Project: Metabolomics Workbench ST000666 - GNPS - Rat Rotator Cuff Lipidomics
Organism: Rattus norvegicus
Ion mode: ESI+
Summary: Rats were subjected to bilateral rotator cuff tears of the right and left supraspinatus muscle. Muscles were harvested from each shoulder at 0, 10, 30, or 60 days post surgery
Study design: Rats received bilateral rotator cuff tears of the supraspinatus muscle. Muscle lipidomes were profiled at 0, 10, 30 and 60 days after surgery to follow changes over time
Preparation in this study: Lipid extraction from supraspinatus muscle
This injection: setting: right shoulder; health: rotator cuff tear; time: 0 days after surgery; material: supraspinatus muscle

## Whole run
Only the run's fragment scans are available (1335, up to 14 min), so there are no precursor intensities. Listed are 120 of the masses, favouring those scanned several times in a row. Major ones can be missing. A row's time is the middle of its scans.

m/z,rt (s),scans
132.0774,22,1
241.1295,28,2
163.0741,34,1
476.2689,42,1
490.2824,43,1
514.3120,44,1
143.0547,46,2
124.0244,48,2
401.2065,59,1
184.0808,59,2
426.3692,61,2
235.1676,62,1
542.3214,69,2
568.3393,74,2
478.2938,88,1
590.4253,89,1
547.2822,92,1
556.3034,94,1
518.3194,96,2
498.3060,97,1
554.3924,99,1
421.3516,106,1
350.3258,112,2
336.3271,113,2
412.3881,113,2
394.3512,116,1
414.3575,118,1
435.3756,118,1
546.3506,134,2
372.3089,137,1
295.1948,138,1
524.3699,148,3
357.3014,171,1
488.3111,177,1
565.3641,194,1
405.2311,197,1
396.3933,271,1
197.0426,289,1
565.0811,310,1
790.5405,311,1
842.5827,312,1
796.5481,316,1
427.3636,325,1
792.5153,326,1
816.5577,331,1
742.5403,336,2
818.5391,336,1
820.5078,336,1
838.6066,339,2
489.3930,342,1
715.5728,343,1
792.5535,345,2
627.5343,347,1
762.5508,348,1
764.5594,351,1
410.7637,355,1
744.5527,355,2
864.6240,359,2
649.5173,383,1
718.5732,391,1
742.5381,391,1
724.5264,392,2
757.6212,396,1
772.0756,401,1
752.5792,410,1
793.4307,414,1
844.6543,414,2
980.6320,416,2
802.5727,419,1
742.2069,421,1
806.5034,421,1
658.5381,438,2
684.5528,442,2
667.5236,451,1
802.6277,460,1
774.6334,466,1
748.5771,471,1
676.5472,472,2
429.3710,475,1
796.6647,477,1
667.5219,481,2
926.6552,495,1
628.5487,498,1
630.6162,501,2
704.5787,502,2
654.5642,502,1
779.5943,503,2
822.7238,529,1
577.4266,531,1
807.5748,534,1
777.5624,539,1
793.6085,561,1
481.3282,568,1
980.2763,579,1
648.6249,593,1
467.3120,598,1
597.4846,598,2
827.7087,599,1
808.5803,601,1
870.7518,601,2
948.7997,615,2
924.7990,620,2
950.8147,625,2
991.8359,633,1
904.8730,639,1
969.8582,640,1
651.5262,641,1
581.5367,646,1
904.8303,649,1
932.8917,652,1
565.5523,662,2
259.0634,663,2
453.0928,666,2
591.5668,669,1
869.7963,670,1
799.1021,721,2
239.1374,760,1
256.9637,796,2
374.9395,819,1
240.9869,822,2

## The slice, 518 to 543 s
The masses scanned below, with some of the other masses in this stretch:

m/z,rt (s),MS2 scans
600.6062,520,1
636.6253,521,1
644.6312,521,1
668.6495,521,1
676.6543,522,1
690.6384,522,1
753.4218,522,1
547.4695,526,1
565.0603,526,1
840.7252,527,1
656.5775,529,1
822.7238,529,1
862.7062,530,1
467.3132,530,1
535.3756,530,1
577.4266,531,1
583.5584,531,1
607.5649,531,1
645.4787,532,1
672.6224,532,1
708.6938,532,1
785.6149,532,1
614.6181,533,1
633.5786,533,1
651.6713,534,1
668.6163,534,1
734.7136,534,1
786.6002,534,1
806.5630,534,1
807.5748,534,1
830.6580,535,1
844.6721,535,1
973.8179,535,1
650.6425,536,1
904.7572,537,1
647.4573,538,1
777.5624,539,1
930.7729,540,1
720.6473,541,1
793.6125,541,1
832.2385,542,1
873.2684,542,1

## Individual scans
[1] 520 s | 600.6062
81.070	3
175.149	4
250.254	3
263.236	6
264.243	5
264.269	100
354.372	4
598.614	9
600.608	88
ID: A weak lead: Cer 41:1;O2, C41H81NO3, [M+H-2H2O]+. Another ion of the same compound would help confirm this.
Assigned peaks:
- 600.608: C41H78NO+ precursor
- 264.269: C18H34N+
- 263.236: C18H31O+
- 175.149: C13H19+

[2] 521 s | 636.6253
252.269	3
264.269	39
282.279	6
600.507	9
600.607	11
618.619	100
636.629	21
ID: Elutes with scan 1, and the two masses fit one molecule, C41H81NO3, as [M+H-2H2O]+ there and [M+H]+ here. Fragments are those of a ceramide. Mass fits Cer 18:1;O2/23:0, C41H81NO3, as [M+H]+. Double-bond positions are not determined.
Assigned peaks:
- 636.629: C41H82NO3+ precursor
- 618.619: C41H80NO2+ (loss of H2O)
- 600.607: C41H78NO+ (loss of 2 H2O)
- 282.279: C18H36NO+
- 264.269: C18H34N+

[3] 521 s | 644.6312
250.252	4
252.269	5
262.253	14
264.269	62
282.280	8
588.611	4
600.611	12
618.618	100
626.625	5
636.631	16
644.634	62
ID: Ion formula probably C43H82NO2+.
Assigned peaks:
- 644.634: C43H82NO2+ precursor
- 626.625: C43H80NO+ (loss of H2O)
- 618.618: C41H80NO2+ (loss of C2H2)
- 600.611: C41H78NO+ (loss of C2H4O)
- 282.280: C18H36NO+
- 264.269: C18H34N+
- 262.253: C18H32N+
- 252.269: C17H34N+

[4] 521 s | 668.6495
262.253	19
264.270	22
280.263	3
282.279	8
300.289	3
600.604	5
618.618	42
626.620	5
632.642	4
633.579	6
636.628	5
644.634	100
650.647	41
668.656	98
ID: Ion formula probably C42H86NO4+.
Assigned peaks:
- 668.656: C42H86NO4+ precursor
- 650.647: C42H84NO3+ (loss of H2O)
- 636.628: C41H82NO3+ (loss of CH4O)
- 618.618: C41H80NO2+
- 282.279: C18H36NO+
- 264.270: C18H34N+
- 262.253: C18H32N+

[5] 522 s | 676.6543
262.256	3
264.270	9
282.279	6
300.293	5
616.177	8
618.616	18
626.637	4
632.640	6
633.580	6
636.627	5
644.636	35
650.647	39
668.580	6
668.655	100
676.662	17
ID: Likely inorganic or metal-containing ion.

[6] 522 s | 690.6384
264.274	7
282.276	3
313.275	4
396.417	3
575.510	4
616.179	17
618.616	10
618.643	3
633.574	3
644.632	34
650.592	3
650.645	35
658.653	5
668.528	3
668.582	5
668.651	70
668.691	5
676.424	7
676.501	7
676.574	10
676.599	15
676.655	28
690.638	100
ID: Ion formula probably C42H85NNaO4+. Another ion of the same compound would help confirm this.

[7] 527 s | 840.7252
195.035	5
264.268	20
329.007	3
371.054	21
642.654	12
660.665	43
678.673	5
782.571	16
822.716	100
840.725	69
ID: Likely formula C50H97NO8 ([M+H]+, ion C50H98NO8+).
Assigned peaks:
- 840.725: C50H98NO8+ precursor
- 822.716: C50H96NO7+ (loss of H2O)
- 678.673: C44H88NO3+
- 660.665: C44H86NO2+
- 642.654: C44H84NO+
- 264.268: C18H34N+

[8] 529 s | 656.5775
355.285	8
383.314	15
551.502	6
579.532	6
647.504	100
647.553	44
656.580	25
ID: The ion is C39H78NO6+. Some main peaks are unassigned, so the spectrum may be mixed.

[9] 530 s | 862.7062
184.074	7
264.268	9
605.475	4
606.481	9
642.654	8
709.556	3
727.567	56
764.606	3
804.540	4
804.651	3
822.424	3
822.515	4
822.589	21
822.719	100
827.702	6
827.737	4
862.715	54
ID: Comes out with scan 7, and the two masses fit one molecule, C50H97NO8, as [M+H]+ there and [M+Na]+ here. Probably HexCer 44:1;O2, C50H97NO8, as [M+Na]+. Another ion of the same compound would help confirm this.
Assigned peaks:
- 862.715: C50H97NNaO8+ precursor
- 605.475: C35H66NaO6+

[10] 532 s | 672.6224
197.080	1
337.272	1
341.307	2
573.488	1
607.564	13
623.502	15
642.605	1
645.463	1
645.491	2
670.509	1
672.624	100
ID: Ion formula probably C42H83NNaO3+. A better scan would help confirm this.

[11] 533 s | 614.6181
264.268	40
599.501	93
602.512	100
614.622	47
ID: Likely inorganic or metal-containing ion.

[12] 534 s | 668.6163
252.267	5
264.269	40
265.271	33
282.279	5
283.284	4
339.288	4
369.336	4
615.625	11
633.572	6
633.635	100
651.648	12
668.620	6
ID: The ion is C41H82NO5+. A better scan would help confirm this. Some main peaks are unassigned, so the spectrum may be mixed.

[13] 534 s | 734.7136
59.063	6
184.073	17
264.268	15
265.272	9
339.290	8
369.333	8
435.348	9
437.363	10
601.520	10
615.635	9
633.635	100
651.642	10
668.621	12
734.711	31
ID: Formula candidates: C51H92NO+ 0.35.

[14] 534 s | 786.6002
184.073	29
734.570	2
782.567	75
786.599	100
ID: Ion formula probably C44H85NO8P+.

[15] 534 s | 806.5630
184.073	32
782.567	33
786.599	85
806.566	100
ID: Ion formula probably C46H81NO8P+. A better scan would help confirm this.

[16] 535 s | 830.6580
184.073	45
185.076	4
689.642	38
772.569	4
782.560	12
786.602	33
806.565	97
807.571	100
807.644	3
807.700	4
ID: Ion formula probably C47H93NO8P+.

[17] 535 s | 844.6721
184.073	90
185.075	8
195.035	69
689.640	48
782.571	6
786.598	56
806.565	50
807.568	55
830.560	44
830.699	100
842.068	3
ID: Ion formula probably C48H95NO8P+. A better scan would help confirm this.
Assigned peaks:
- 786.598: C44H85NO8P+ (loss of C4H10)
- 184.073: C5H15NO4P+

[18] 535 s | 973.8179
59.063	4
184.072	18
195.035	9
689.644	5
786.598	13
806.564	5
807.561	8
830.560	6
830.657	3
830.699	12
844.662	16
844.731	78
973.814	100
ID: Ion formula probably C59H109N2O8+. Another ion of the same compound would help confirm this.
Assigned peaks:
- 973.814: C59H109N2O8+ precursor
- 844.662: C51H90NO8+
- 830.699: C52H94O7+•
- 786.598: C48H82O8+•

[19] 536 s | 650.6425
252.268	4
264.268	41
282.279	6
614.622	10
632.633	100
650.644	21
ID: [M+H]+ of Cer 18:1;O2/24:0, C42H83NO3 (rule-based lipid annotation). Double-bond positions are not determined.
Assigned peaks:
- 650.644: C42H84NO3+ precursor
- 632.633: C42H82NO2+ (loss of H2O)
- 614.622: C42H80NO+ (loss of 2 H2O)
- 282.279: C18H36NO+
- 264.268: C18H34N+

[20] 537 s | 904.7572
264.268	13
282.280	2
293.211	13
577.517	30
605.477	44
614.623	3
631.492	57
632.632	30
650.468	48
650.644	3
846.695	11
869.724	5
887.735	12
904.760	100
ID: The ion is C55H102NO8+.
Assigned peaks:
- 904.760: C55H102NO8+ precursor
- 887.735: C55H99O8+ (loss of NH3)
- 869.724: C55H97O7+ (loss of H2O + NH3)
- 846.695: C52H94O8+•
- 650.644: C42H84NO3+
- 632.632: C42H82NO2+
- 631.492: C39H67O6+
- 614.623: C42H80NO+
- 605.477: C37H65O6+
- 577.517: C37H69O4+
- 293.211: C18H29O3+
- 264.268: C18H34N+

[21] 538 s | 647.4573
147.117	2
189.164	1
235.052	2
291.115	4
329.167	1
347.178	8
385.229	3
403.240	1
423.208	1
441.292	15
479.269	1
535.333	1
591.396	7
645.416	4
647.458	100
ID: [M+H]+ of C42H63O3P; best candidate, uncertain: Irgafos 168, CC(C)(C)c1ccc(OP(Oc2ccc(C(C)(C)C)cc2C(C)(C)C)Oc2ccc(C(C)(C)C)cc2C(C)(C)C)c(C(C)(C)C)c1.
Assigned peaks:
- 647.458: C42H64O3P+ precursor
- 591.396: C38H56O3P+ (loss of C4H8)
- 535.333: C34H48O3P+
- 479.269: C30H40O3P+
- 423.208: C26H32O3P+
- 403.240: C24H36O3P+
- 347.178: C20H28O3P+
- 291.115: C16H20O3P+
- 235.052: C12H12O3P+
- 189.164: C14H21+
- 147.117: C11H15+
Ranked candidates for C42H63O3P [M+H]+:
- Irgafos 168, CC(C)(C)c1ccc(OP(Oc2ccc(C(C)(C)C)cc2C(C)(C)C)Oc2ccc(C(C)(C)C)cc2C(C)(C)C)c(C(C)(C)C)c1 0.60
- tris(3,5-ditert-butylphenyl) phosphite, CC(C)(C)c1cc(OP(Oc2cc(C(C)(C)C)cc(C(C)(C)C)c2)Oc2cc(C(C)(C)C)cc(C(C)(C)C)c2)cc(C(C)(C)C)c1 0.07
- not listed 0.33

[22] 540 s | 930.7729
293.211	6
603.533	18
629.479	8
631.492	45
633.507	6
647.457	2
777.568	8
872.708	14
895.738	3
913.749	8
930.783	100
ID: Ion formula probably C57H104NO8+.
Assigned peaks:
- 930.783: C57H104NO8+ precursor
- 913.749: C57H101O8+ (loss of NH3)
- 895.738: C57H99O7+ (loss of H2O + NH3)
- 872.708: C54H96O8+•
- 633.507: C39H69O6+
- 631.492: C39H67O6+
- 629.479: C39H65O6+
- 603.533: C39H71O4+
- 293.211: C18H29O3+

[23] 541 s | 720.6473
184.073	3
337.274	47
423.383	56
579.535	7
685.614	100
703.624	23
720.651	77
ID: Level 3: DG 18:2_24:1 | C45H82O5 | [M+NH4]+.
Assigned peaks:
- 720.651: C45H86NO5+ precursor
- 703.624: C45H83O5+ (loss of NH3)
- 685.614: C45H81O4+ (loss of H2O + NH3)
- 579.535: C37H71O4+
- 423.383: C27H51O3+
- 337.274: C21H37O3+

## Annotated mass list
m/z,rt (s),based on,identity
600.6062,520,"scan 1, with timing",probably [M+H-2H2O]+ of the molecule that gives 636.6253 (Cer 18:1;O2/23:0)
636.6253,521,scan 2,"Cer 18:1;O2/23:0, C41H81NO3 [M+H]+"
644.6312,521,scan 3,tentatively C43H82NO2+
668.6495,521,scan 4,tentatively C42H86NO4+
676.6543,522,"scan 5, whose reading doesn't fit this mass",unknown
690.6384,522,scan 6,tentatively C42H85NNaO4+
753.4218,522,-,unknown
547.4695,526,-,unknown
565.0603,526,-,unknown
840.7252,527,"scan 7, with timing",probably [M+H]+ of the molecule that gives 862.7062 (likely HexCer 44:1;O2)
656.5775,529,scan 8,probably C39H78NO6+ (the spectrum may be mixed)
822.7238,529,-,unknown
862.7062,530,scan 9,"likely HexCer 44:1;O2, C50H97NO8 [M+Na]+"
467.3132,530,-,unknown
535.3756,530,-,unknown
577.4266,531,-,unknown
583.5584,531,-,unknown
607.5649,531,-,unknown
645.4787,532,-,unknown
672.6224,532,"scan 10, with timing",probably [M+Na]+ of the molecule that gives 650.6425 (Cer 18:1;O2/24:0)
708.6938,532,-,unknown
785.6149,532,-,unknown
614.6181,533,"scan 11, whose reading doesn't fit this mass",unknown
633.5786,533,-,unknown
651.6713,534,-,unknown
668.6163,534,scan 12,probably C41H82NO5+ (the spectrum may be mixed)
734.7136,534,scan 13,unknown
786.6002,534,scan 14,tentatively C44H85NO8P+
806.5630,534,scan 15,tentatively C46H81NO8P+
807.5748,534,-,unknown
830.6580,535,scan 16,tentatively C47H93NO8P+
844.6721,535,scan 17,tentatively C48H95NO8P+
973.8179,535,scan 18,tentatively C59H109N2O8+
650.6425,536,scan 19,"Cer 18:1;O2/24:0, C42H83NO3 [M+H]+"
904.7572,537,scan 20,C55H102NO8+
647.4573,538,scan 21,"tentatively Irgafos 168, C42H63O3P [M+H]+, usually a lab contaminant"
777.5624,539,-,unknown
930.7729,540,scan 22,tentatively C57H104NO8+
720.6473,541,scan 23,"DG 18:2_24:1, C45H82O5 [M+NH4]+"
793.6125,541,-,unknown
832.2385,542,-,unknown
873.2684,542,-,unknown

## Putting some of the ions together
- At 521 s, 2 masses probably come from one molecule, Cer 18:1;O2/23:0 (C41H81NO3): 636.6253 [M+H]+ and 600.6062 [M+H-2H2O]+.
- At 530 s, 2 masses probably come from one molecule, likely HexCer 44:1;O2 (C50H97NO8): 862.7062 [M+Na]+ and 840.7252 [M+H]+.
- At 536 s, 2 masses probably come from one molecule, Cer 18:1;O2/24:0 (C42H83NO3): 650.6425 [M+H]+ and 672.6224 [M+Na]+.